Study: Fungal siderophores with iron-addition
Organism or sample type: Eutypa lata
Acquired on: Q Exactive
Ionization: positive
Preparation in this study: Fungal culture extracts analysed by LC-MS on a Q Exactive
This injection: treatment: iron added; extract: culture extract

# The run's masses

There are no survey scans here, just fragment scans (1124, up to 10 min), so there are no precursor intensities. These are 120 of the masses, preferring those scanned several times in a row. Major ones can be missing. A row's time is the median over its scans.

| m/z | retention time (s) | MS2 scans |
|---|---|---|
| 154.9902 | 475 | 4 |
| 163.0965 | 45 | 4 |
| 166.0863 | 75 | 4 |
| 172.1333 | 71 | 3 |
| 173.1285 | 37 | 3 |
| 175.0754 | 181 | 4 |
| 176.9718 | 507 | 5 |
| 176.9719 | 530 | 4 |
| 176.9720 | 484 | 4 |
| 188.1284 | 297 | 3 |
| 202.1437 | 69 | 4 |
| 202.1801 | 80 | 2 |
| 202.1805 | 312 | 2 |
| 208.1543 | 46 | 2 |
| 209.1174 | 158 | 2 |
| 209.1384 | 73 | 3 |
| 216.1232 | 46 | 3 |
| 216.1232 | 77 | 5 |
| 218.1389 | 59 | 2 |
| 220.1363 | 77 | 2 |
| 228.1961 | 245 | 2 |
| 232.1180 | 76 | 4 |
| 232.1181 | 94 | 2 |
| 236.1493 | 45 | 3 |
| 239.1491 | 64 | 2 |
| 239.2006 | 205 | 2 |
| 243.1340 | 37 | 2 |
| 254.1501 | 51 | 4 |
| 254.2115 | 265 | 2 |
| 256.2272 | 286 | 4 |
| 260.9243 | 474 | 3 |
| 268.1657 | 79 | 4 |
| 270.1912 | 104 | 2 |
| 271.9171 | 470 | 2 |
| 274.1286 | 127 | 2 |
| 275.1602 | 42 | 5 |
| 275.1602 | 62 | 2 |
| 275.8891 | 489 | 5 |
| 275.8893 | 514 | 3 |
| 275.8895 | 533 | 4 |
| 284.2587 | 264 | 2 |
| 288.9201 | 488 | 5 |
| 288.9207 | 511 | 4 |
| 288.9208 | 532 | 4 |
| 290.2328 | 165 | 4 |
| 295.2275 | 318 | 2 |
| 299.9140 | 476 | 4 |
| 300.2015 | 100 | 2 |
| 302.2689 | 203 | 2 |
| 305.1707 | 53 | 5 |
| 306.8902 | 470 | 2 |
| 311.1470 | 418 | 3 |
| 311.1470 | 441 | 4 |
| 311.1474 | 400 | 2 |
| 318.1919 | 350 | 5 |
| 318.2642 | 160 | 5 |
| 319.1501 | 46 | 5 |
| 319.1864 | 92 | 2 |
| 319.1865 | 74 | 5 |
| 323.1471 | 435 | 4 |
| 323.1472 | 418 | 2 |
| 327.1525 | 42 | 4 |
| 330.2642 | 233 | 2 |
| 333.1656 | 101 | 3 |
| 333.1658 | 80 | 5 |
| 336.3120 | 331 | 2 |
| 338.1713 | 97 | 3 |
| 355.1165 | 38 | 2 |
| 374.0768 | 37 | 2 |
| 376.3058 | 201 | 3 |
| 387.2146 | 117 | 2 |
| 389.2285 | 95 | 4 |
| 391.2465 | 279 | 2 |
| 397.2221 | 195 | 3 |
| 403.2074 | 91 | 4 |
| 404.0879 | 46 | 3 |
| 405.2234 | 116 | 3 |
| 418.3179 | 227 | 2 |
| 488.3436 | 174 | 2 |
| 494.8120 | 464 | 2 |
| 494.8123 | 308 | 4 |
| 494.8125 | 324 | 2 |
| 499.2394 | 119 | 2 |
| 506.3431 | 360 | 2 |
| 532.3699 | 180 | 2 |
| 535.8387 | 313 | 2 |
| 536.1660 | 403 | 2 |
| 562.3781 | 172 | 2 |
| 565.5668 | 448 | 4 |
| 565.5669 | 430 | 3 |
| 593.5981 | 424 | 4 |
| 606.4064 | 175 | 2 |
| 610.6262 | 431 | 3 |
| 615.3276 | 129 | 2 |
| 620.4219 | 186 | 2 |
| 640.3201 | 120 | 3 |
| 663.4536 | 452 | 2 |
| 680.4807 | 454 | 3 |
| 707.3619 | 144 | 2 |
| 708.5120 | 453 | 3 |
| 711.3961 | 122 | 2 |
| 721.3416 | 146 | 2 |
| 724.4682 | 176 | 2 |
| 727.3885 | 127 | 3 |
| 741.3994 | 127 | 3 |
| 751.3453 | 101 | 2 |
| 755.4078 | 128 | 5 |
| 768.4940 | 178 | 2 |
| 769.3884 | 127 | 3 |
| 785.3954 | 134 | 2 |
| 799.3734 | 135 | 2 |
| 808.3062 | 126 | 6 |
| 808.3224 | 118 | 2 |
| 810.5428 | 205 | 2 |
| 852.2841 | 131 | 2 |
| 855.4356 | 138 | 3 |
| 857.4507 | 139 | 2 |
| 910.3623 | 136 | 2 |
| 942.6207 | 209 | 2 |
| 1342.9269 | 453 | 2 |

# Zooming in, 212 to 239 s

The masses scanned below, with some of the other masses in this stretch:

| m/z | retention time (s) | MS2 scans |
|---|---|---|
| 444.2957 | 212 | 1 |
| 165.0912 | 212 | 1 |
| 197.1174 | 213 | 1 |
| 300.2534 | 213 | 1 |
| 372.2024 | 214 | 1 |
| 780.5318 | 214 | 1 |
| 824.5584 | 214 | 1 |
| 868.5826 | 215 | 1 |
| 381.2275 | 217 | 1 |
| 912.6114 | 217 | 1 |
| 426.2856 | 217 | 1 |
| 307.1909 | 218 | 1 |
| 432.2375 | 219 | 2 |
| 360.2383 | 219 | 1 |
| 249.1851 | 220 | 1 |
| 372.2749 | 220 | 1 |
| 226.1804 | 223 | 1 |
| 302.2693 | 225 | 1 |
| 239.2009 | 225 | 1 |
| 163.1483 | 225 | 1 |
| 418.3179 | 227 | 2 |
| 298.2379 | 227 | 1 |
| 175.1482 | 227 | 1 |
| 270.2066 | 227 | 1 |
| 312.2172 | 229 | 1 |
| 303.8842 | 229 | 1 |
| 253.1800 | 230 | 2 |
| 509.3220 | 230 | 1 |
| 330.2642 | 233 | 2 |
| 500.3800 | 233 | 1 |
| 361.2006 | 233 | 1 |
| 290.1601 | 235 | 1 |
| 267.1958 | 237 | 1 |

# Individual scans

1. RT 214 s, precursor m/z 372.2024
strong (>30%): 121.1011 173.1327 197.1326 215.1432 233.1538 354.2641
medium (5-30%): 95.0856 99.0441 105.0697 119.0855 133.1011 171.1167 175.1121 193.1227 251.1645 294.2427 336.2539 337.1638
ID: Likely formula C18H26O7 ([M+NH4]+, ion C18H30NO7+). (p = 0.75).
Peak formulas, by exact mass:
337.1638 C18H25O6+ (H2O + NH3 lost)
251.1645 C15H23O3+
233.1538 C15H21O2+
215.1432 C15H19O+
197.1326 C15H17+
193.1227 C12H17O2+
175.1121 C12H15O+
173.1327 C13H17+
171.1167 C13H15+
133.1011 C10H13+
121.1011 C9H13+
119.0855 C9H11+
105.0697 C8H9+
99.0441 C5H7O2+
95.0856 C7H11+

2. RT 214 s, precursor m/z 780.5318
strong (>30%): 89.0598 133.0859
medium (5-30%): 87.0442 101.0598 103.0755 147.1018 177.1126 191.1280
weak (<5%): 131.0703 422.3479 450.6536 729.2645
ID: Best ion formula, uncertain: C36H78NO16+. (p = 0.65).
Peak formulas, by exact mass:
191.1280 C9H19O4+
177.1126 C8H17O4+
147.1018 C7H15O3+
133.0859 C6H13O3+
103.0755 C5H11O2+
101.0598 C5H9O2+
89.0598 C4H9O2+
87.0442 C4H7O2+

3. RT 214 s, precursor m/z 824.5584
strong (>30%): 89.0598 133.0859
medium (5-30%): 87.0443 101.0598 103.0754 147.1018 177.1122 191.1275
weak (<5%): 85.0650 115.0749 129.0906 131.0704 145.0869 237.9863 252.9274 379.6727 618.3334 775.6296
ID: Small ions: 147.1018 C7H15O3+, 133.0859 C6H13O3+, 103.0754 C5H11O2+, 101.0598 C5H9O2+, 89.0598 C4H9O2+, 87.0443 C4H7O2+. Possible markers: 133.0859 (polyethylene glycol unit), 89.0598 (polyethylene glycol unit).

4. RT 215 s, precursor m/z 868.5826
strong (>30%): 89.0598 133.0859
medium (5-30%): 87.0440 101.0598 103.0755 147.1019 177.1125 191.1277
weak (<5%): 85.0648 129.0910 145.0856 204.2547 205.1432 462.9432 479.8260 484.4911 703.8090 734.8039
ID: Small ions: 147.1019 C7H15O3+, 133.0859 C6H13O3+, 103.0755 C5H11O2+, 101.0598 C5H9O2+, 89.0598 C4H9O2+, 87.0440 C4H7O2+. Possible markers: 133.0859 (polyethylene glycol unit), 89.0598 (polyethylene glycol unit).

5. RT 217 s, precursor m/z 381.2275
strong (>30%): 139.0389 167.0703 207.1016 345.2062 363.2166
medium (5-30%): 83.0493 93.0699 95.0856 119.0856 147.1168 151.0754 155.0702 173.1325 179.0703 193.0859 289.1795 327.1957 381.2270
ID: Ion formula C21H33O6+; adduct and structure open. (p = 0.96).
Peak formulas, by exact mass:
381.2270 C21H33O6+ (precursor)
363.2166 C21H31O5+ (H2O lost)
345.2062 C21H29O4+ (2 H2O lost)
327.1957 C21H27O3+ (3 H2O lost)
289.1795 C18H25O3+ (C3H8O3 lost)
207.1016 C12H15O3+
193.0859 C11H13O3+
179.0703 C10H11O3+
173.1325 C13H17+
167.0703 C9H11O3+
155.0702 C8H11O3+
151.0754 C9H11O2+
147.1168 C11H15+
139.0389 C7H7O3+
119.0856 C9H11+
95.0856 C7H11+
93.0699 C7H9+
83.0493 C5H7O+

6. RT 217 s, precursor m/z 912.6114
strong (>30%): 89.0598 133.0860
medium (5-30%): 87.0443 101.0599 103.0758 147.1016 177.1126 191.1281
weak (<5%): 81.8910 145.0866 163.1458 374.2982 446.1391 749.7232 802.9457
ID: Small ions: 147.1016 C7H15O3+, 133.0860 C6H13O3+, 103.0758 C5H11O2+, 101.0599 C5H9O2+, 89.0598 C4H9O2+, 87.0443 C4H7O2+. Possible markers: 133.0860 (polyethylene glycol unit), 89.0598 (polyethylene glycol unit).

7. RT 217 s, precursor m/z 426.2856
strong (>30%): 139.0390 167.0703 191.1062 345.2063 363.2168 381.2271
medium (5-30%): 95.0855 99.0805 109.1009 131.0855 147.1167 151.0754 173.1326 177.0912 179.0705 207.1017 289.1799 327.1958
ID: Likely formula C23H36O6 ([M+NH4]+, ion C23H40NO6+). (p = 0.81).
Peak formulas, by exact mass:
381.2271 C21H33O6+ (C2H7N lost)
363.2168 C21H31O5+
345.2063 C21H29O4+
327.1958 C21H27O3+
207.1017 C12H15O3+
191.1062 C12H15O2+
179.0705 C10H11O3+
177.0912 C11H13O2+
173.1326 C13H17+
167.0703 C9H11O3+
151.0754 C9H11O2+
147.1167 C11H15+
139.0390 C7H7O3+
131.0855 C10H11+
109.1009 C8H13+
99.0805 C6H11O+
95.0855 C7H11+

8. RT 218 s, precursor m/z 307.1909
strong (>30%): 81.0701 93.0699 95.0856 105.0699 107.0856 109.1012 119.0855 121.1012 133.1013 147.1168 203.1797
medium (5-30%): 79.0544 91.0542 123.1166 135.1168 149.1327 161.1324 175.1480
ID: Ion formula C18H27O4+; adduct and structure open. (p = 0.99).
Peak formulas, by exact mass:
203.1797 C15H23+
175.1480 C13H19+
161.1324 C12H17+
149.1327 C11H17+
147.1168 C11H15+
135.1168 C10H15+
133.1013 C10H13+
123.1166 C9H15+
121.1012 C9H13+
119.0855 C9H11+
109.1012 C8H13+
107.0856 C8H11+
105.0699 C8H9+
95.0856 C7H11+
93.0699 C7H9+
91.0542 C7H7+
81.0701 C6H9+
79.0544 C6H7+

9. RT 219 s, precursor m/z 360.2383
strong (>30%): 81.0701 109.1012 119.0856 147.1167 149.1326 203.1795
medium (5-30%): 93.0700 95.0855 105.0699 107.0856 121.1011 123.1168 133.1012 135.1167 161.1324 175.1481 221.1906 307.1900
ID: Likely formula C18H30O6 ([M+NH4]+, ion C18H34NO6+). (p = 0.94). Likely class: Prenol lipids.
Peak formulas, by exact mass:
307.1900 C18H27O4+ (2 H2O + NH3 lost)
221.1906 C15H25O+
203.1795 C15H23+
175.1481 C13H19+
161.1324 C12H17+
149.1326 C11H17+
147.1167 C11H15+
135.1167 C10H15+
133.1012 C10H13+
123.1168 C9H15+
121.1011 C9H13+
119.0856 C9H11+
109.1012 C8H13+
107.0856 C8H11+
105.0699 C8H9+
95.0855 C7H11+
93.0700 C7H9+
81.0701 C6H9+

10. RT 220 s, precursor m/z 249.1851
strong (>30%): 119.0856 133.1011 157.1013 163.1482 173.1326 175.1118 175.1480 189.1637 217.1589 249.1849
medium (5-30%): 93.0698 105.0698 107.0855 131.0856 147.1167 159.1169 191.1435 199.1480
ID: Ion formula C16H25O2+; adduct and structure open. (p = 1.00).
Peak formulas, by exact mass:
249.1849 C16H25O2+ (precursor)
217.1589 C15H21O+ (CH4O lost)
199.1480 C15H19+
191.1435 C13H19O+ (C3H6O lost)
189.1637 C14H21+ (C2H4O2 lost)
175.1480 C13H19+ (C3H6O2 lost)
175.1118 C12H15O+ (C4H10O lost)
173.1326 C13H17+ (C3H8O2 lost)
163.1482 C12H19+ (C4H6O2 lost)
159.1169 C12H15+ (C4H10O2 lost)
147.1167 C11H15+
133.1011 C10H13+
131.0856 C10H11+
119.0856 C9H11+
107.0855 C8H11+
105.0698 C8H9+
93.0698 C7H9+

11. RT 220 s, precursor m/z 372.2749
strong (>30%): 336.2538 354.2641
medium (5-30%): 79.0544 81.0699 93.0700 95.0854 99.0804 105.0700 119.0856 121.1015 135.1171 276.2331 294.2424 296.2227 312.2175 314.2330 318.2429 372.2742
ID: Likely formula C20H37NO5 ([M+H]+, ion C20H38NO5+). (p = 0.91).
Candidates for C20H37NO5 [M+H]+, with the chance of each:
CC1NC(CC(CC=O)CCCCCCCC(O)CC(=O)O)CCC1O 9%
CC1NC(C2CCC(CCCCCC(O)CC(=O)O)C(O)C2)CCC1O 9%
CC1C(O)CCC2CC(C(O)CCCCCCC(O)CC(=O)O)CCN21 4%
not listed 78%
Peak formulas, by exact mass:
372.2742 C20H38NO5+ (precursor)
354.2641 C20H36NO4+ (H2O lost)
336.2538 C20H34NO3+ (2 H2O lost)
318.2429 C20H32NO2+ (3 H2O lost)
314.2330 C17H32NO4+ (C3H6O lost)
312.2175 C17H30NO4+ (C3H8O lost)
296.2227 C17H30NO3+ (C3H8O2 lost)
294.2424 C18H32NO2+ (C2H6O3 lost)
276.2331 C18H30NO+
135.1171 C10H15+
121.1015 C9H13+
119.0856 C9H11+
105.0700 C8H9+
99.0804 C6H11O+
95.0854 C7H11+
93.0700 C7H9+
81.0699 C6H9+
79.0544 C6H7+

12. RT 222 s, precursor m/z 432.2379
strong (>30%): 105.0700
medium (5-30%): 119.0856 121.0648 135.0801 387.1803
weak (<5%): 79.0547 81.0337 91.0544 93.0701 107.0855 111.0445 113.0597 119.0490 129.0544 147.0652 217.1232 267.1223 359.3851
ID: Best ion formula, uncertain: C24H34NO6+. (p = 0.85).
Peak formulas, by exact mass:
387.1803 C22H27O6+ (C2H7N lost)
147.0652 C6H11O4+
135.0801 C9H11O+
121.0648 C8H9O+
119.0856 C9H11+
105.0700 C8H9+

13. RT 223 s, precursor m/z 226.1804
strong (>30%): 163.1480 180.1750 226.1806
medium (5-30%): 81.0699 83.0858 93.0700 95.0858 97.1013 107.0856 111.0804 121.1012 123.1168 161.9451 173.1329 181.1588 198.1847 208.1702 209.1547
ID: Ion formula C13H24NO2+; adduct and structure open. (p = 1.00).
Candidates, with the chance of each:
13-amino-13-oxotridecanoic acid, NC(=O)CCCCCCCCCCCC(=O)O as [M+H-H2O]+ (in silico) 9%
azacyclotetradecane-2,14-dione, O=C1CCCCCCCCCCCC(=O)N1 as [M+H]+ 3%
12-(methylamino)-12-oxododecanoic acid, CNC(=O)CCCCCCCCCCC(=O)O as [M+H-H2O]+ 3%
not listed 85%
Peak formulas, by exact mass:
226.1806 C13H24NO2+ (precursor)
208.1702 C13H22NO+ (H2O lost)
198.1847 C12H24NO+ (CO lost)
181.1588 C12H21O+ (CH3NO lost)
180.1750 C12H22N+ (CH2O2 lost)
173.1329 C13H17+ (2 H2O + NH3 lost)
163.1480 C12H19+ (CH5NO2 lost)
123.1168 C9H15+
121.1012 C9H13+
111.0804 C7H11O+
107.0856 C8H11+
97.1013 C7H13+
95.0858 C7H11+
93.0700 C7H9+
83.0858 C6H11+
81.0699 C6H9+

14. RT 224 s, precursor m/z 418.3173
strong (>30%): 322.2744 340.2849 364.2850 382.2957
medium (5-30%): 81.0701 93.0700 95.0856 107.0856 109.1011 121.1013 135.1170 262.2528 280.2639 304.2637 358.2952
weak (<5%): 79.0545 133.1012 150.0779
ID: Ion C22H44NO6+; neutral C22H43NO6, RDBE 2; structure open.
Peak formulas, by exact mass:
382.2957 C22H40NO4+ (2 H2O lost)
364.2850 C22H38NO3+ (3 H2O lost)
358.2952 C20H40NO4+ (C2H4O2 lost)
340.2849 C20H38NO3+ (C2H6O3 lost)
322.2744 C20H36NO2+
304.2637 C20H34NO+
280.2639 C18H34NO+
135.1170 C10H15+
133.1012 C10H13+
121.1013 C9H13+
109.1011 C8H13+
107.0856 C8H11+
95.0856 C7H11+
93.0700 C7H9+
81.0701 C6H9+
79.0545 C6H7+

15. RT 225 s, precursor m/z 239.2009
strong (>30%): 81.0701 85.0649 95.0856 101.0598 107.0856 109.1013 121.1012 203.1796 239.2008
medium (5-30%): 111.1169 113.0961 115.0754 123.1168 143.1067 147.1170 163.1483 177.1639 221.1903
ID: Ion formula C15H27O2+; adduct and structure open. (p = 1.00).
Peak formulas, by exact mass:
239.2008 C15H27O2+ (precursor)
221.1903 C15H25O+ (H2O lost)
203.1796 C15H23+ (2 H2O lost)
177.1639 C13H21+ (C2H6O2 lost)
163.1483 C12H19+ (C3H8O2 lost)
143.1067 C8H15O2+ (C7H12 lost)
123.1168 C9H15+
121.1012 C9H13+
115.0754 C6H11O2+
113.0961 C7H13O+
111.1169 C8H15+
109.1013 C8H13+
107.0856 C8H11+
101.0598 C5H9O2+
95.0856 C7H11+
85.0649 C5H9O+
81.0701 C6H9+

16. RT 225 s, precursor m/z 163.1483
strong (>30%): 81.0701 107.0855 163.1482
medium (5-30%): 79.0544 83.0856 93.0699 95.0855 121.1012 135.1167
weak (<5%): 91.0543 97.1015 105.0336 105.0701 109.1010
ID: Ion formula C12H19+; adduct and structure open. May be an in-source fragment. (p = 1.00).
Peak formulas, by exact mass:
163.1482 C12H19+ (precursor)
135.1167 C10H15+ (C2H4 lost)
121.1012 C9H13+ (C3H6 lost)
107.0855 C8H11+ (C4H8 lost)
95.0855 C7H11+ (C5H8 lost)
93.0699 C7H9+ (C5H10 lost)
83.0856 C6H11+ (C6H8 lost)
81.0701 C6H9+ (C6H10 lost)
79.0544 C6H7+ (C6H12 lost)

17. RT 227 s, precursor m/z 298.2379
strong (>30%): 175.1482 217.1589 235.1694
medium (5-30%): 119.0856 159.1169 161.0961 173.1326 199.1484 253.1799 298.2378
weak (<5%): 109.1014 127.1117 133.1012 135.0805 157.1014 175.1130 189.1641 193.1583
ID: Likely formula C17H28O3 ([M+NH4]+, ion C17H32NO3+). (p = 0.94).
Peak formulas, by exact mass:
298.2378 C17H32NO3+ (precursor)
253.1799 C15H25O3+ (C2H7N lost)
235.1694 C15H23O2+
217.1589 C15H21O+
199.1484 C15H19+
161.0961 C11H13O+
159.1169 C12H15+
157.1014 C12H13+
119.0856 C9H11+

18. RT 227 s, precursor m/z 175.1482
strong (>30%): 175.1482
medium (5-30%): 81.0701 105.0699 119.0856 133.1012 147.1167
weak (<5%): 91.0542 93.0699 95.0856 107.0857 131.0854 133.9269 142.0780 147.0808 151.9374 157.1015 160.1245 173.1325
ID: Ion formula C13H19+; adduct and structure open. (p = 1.00).
Candidates for C13H20O [M+H-H2O]+, with the chance of each:
2,5,5-trimethyl-1,3,6,7-tetrahydronaphthalen-2-ol, CC1(O)CC=C2C(=CCCC2(C)C)C1 12%
CC1=CC2=CC(O)CC(C)(C)C2CC1 (in silico) 3%
not listed 85%
Peak formulas, by exact mass:
175.1482 C13H19+ (precursor)
147.1167 C11H15+ (C2H4 lost)
133.1012 C10H13+ (C3H6 lost)
131.0854 C10H11+ (C3H8 lost)
119.0856 C9H11+ (C4H8 lost)
107.0857 C8H11+ (C5H8 lost)
105.0699 C8H9+ (C5H10 lost)
95.0856 C7H11+ (C6H8 lost)
93.0699 C7H9+ (C6H10 lost)
91.0542 C7H7+ (C6H12 lost)
81.0701 C6H9+ (C7H10 lost)

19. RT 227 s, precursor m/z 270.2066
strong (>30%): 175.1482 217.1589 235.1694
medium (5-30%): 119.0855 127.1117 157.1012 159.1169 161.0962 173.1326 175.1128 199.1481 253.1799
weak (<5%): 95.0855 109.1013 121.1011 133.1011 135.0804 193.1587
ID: Likely formula C15H24O3 ([M+NH4]+, ion C15H28NO3+). (p = 0.98).
Peak formulas, by exact mass:
253.1799 C15H25O3+ (NH3 lost)
235.1694 C15H23O2+ (H2O + NH3 lost)
217.1589 C15H21O+ (2 H2O + NH3 lost)
199.1481 C15H19+
193.1587 C13H21O+ (C2H7NO2 lost)
175.1482 C13H19+
173.1326 C13H17+
159.1169 C12H15+
157.1012 C12H13+
133.1011 C10H13+
127.1117 C8H15O+
121.1011 C9H13+
119.0855 C9H11+
109.1013 C8H13+

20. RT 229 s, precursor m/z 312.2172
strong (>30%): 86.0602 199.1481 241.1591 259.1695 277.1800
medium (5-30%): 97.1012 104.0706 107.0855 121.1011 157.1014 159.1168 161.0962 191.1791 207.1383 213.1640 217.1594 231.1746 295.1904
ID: Ion formula C17H30NO4+; adduct and structure open. (p = 0.99).
Peak formulas, by exact mass:
295.1904 C17H27O4+ (NH3 lost)
277.1800 C17H25O3+ (H2O + NH3 lost)
259.1695 C17H23O2+ (2 H2O + NH3 lost)
241.1591 C17H21O+
231.1746 C16H23O+
217.1594 C15H21O+
213.1640 C16H21+
207.1383 C13H19O2+
199.1481 C15H19+
191.1791 C14H23+
161.0962 C11H13O+
159.1168 C12H15+
157.1014 C12H13+
121.1011 C9H13+
107.0855 C8H11+
97.1012 C7H13+

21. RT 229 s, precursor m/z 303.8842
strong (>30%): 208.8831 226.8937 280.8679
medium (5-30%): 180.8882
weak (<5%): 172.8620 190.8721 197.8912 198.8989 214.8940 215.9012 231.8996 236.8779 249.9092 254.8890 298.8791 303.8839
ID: Reads as inorganic or metal-containing ion. (p = 0.80)

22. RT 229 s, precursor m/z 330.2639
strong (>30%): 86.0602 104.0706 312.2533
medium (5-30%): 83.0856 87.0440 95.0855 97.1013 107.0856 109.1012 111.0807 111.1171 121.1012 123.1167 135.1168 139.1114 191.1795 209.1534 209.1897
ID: Ion formula C18H36NO4+; adduct and structure open. (p = 1.00).
Peak formulas, by exact mass:
312.2533 C18H34NO3+ (H2O lost)
209.1897 C14H25O+
139.1114 C9H15O+
135.1168 C10H15+
123.1167 C9H15+
121.1012 C9H13+
111.1171 C8H15+
111.0807 C7H11O+
109.1012 C8H13+
107.0856 C8H11+
104.0706 C4H10NO2+
97.1013 C7H13+
95.0855 C7H11+
87.0440 C4H7O2+
86.0602 C4H8NO+
83.0856 C6H11+

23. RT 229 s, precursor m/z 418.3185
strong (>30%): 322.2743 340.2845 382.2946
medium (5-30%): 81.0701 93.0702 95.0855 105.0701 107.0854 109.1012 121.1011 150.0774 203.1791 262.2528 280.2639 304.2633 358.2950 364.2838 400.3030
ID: Small ions: 150.0774 C6H8N5+, 121.1011 C9H13+, 109.1012 C8H13+, 107.0854 C8H11+, 105.0701 C8H9+, 95.0855 C7H11+, 93.0702 C7H9+, 81.0701 C6H9+. Candidate ion formulas, none certain: C22H44NO6+ 0.11.

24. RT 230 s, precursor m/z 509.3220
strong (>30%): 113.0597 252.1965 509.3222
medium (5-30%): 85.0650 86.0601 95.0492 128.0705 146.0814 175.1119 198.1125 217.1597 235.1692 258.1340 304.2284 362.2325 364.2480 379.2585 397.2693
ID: Likely formula C27H44N2O7 ([M+H]+, ion C27H45N2O7+). (p = 0.80).
Peak formulas, by exact mass:
509.3222 C27H45N2O7+ (precursor)
397.2693 C21H37N2O5+
379.2585 C21H35N2O4+
364.2480 C21H34NO4+
362.2325 C21H32NO4+
258.1340 C12H20NO5+
252.1965 C15H26NO2+
235.1692 C15H23O2+
198.1125 C10H16NO3+
175.1119 C12H15O+
146.0814 C6H12NO3+
128.0705 C6H10NO2+
113.0597 C6H9O2+
95.0492 C6H7O+
86.0601 C4H8NO+
85.0650 C5H9O+

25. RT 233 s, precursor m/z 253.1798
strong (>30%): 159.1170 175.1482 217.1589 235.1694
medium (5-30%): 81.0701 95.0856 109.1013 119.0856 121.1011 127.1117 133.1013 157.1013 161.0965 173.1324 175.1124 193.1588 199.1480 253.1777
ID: Elutes with scan 19, and the two masses fit one molecule, C15H24O3, as [M+NH4]+ there and [M+H]+ here. That would make the ion C15H25O3+.
Peak formulas, by exact mass:
253.1777 C15H25O3+ (precursor)
235.1694 C15H23O2+ (H2O lost)
217.1589 C15H21O+ (2 H2O lost)
199.1480 C15H19+ (3 H2O lost)
193.1588 C13H21O+ (C2H4O2 lost)
175.1482 C13H19+ (C2H6O3 lost)
175.1124 C12H15O+
173.1324 C13H17+
159.1170 C12H15+
157.1013 C12H13+
133.1013 C10H13+
127.1117 C8H15O+
121.1011 C9H13+
119.0856 C9H11+
109.1013 C8H13+
95.0856 C7H11+
81.0701 C6H9+

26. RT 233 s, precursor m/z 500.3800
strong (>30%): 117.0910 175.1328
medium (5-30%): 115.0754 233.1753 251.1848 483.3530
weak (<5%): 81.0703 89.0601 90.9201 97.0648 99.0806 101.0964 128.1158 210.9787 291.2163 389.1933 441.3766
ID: Likely PPG (8), CC(O)COC(C)COC(C)COC(C)COC(C)COC(C)COC(C)COC(C)CO (C24H50O9, [M+NH4]+). (p = 0.77).
Candidates for C24H50O9 [M+NH4]+, with the chance of each:
PPG (8), CC(O)COC(C)COC(C)COC(C)COC(C)COC(C)COC(C)COC(C)CO 77%
OCCCOCCCOCCCOCCCOCCCOCCCOCCCOCCCO 5%
CC(O)COC(C)COC(C)COC(C)COCC(C)OCC(C)OCC(C)OCC(C)O 4%
not listed 14%
Peak formulas, by exact mass:
483.3530 C24H51O9+ (NH3 lost)
251.1848 C12H27O5+
233.1753 C12H25O4+
175.1328 C9H19O3+
117.0910 C6H13O2+
115.0754 C6H11O2+
99.0806 C6H11O+

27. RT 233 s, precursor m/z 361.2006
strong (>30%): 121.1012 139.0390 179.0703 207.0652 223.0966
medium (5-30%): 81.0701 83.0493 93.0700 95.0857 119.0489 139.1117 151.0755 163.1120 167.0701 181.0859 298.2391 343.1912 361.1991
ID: Ion formula C21H29O5+; adduct and structure open. (p = 0.99).
Peak formulas, by exact mass:
361.1991 C21H29O5+ (precursor)
343.1912 C21H27O4+ (H2O lost)
223.0966 C12H15O4+
207.0652 C11H11O4+
181.0859 C10H13O3+
179.0703 C10H11O3+
167.0701 C9H11O3+
163.1120 C11H15O+
151.0755 C9H11O2+
139.1117 C9H15O+
139.0390 C7H7O3+
121.1012 C9H13+
119.0489 C8H7O+
95.0857 C7H11+
93.0700 C7H9+
83.0493 C5H7O+
81.0701 C6H9+

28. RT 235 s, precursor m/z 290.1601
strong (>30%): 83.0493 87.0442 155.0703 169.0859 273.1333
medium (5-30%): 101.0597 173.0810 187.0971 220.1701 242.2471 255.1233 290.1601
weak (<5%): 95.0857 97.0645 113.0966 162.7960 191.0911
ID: Ion formula C13H24NO6+; adduct and structure open. (p = 1.00).
Peak formulas, by exact mass:
290.1601 C13H24NO6+ (precursor)
273.1333 C13H21O6+ (NH3 lost)
255.1233 C13H19O5+ (H2O + NH3 lost)
187.0971 C9H15O4+
173.0810 C8H13O4+
169.0859 C9H13O3+
155.0703 C8H11O3+
101.0597 C5H9O2+
95.0857 C7H11+
87.0442 C4H7O2+
83.0493 C5H7O+

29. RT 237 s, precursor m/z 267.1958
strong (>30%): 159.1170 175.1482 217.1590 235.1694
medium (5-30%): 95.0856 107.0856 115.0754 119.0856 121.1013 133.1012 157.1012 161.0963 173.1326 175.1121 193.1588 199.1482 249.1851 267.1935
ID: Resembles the [M+H]+ spectrum of 7-methylidene-10-oxo-4-propan-2-ylundec-5-enoic acid (C=C(C=CC(CCC(=O)O)C(C)C)CCC(C)=O, m/z 253.1798); the precursor differs by +CH2. 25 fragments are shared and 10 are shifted. Ion C16H27O3+, neutral C16H26O3. The link is tentative.
Peak formulas, by exact mass:
267.1935 C16H27O3+ (precursor)
249.1851 C16H25O2+ (H2O lost)
235.1694 C15H23O2+ (CH4O lost)
217.1590 C15H21O+
199.1482 C15H19+
193.1588 C13H21O+ (C3H6O2 lost)
175.1482 C13H19+ (C3H8O3 lost)
173.1326 C13H17+
133.1012 C10H13+
121.1013 C9H13+
119.0856 C9H11+
115.0754 C6H11O2+
107.0856 C8H11+
95.0856 C7H11+

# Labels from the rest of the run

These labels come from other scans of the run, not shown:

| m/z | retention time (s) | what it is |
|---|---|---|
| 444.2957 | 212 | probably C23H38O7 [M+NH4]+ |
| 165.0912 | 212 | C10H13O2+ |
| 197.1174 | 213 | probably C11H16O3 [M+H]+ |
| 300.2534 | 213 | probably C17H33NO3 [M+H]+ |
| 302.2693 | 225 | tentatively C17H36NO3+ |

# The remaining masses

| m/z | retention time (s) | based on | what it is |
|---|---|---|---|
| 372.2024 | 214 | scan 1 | probably C18H26O7 [M+NH4]+ |
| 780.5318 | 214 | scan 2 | tentatively C36H78NO16+ |
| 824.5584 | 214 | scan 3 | not assigned |
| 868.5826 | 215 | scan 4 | not assigned |
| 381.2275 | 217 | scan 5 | C21H33O6+ |
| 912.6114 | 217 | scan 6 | not assigned |
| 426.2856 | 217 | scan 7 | probably C23H36O6 [M+NH4]+ |
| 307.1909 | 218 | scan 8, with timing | probably [M+H-2H2O]+ of the molecule that gives 360.2383 (C18H30O6) |
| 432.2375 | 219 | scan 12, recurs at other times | tentatively C24H34NO6+ (perhaps background, or a peak's tail) |
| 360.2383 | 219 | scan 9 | probably C18H30O6 [M+NH4]+ |
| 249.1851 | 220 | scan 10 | C16H25O2+ |
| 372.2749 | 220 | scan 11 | probably C20H37NO5 [M+H]+ |
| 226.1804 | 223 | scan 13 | C13H24NO2+ |
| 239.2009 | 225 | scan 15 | C15H27O2+ |
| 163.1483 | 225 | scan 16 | C12H19+ |
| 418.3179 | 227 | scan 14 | C22H44NO6+ |
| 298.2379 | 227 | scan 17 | probably C17H28O3 [M+NH4]+ |
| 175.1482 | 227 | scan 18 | C13H19+ |
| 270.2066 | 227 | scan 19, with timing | probably [M+NH4]+ of the molecule that gives 253.1800 (C15H24O3) |
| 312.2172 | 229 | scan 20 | C17H30NO4+ |
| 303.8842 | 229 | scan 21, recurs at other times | probably an inorganic or metal-containing ion (perhaps background, or a peak's tail) |
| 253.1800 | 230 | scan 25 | probably C15H24O3 [M+H]+ |
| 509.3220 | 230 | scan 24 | probably C27H44N2O7 [M+H]+ |
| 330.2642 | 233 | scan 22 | C18H36NO4+ |
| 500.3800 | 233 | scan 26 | likely PPG (8), C24H50O9 [M+NH4]+, usually a lab contaminant |
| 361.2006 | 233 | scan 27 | C21H29O5+ |
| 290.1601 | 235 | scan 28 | C13H24NO6+ |
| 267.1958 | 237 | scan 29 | probably C16H26O3 [M+H]+ |

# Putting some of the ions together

- At 219 s, 2 masses probably come from one molecule, C18H30O6: 360.2383 [M+NH4]+ and 307.1909 [M+H-2H2O]+.
- At 230 s, 2 masses probably come from one molecule, C15H24O3: 253.1800 [M+H]+ and 270.2066 [M+NH4]+.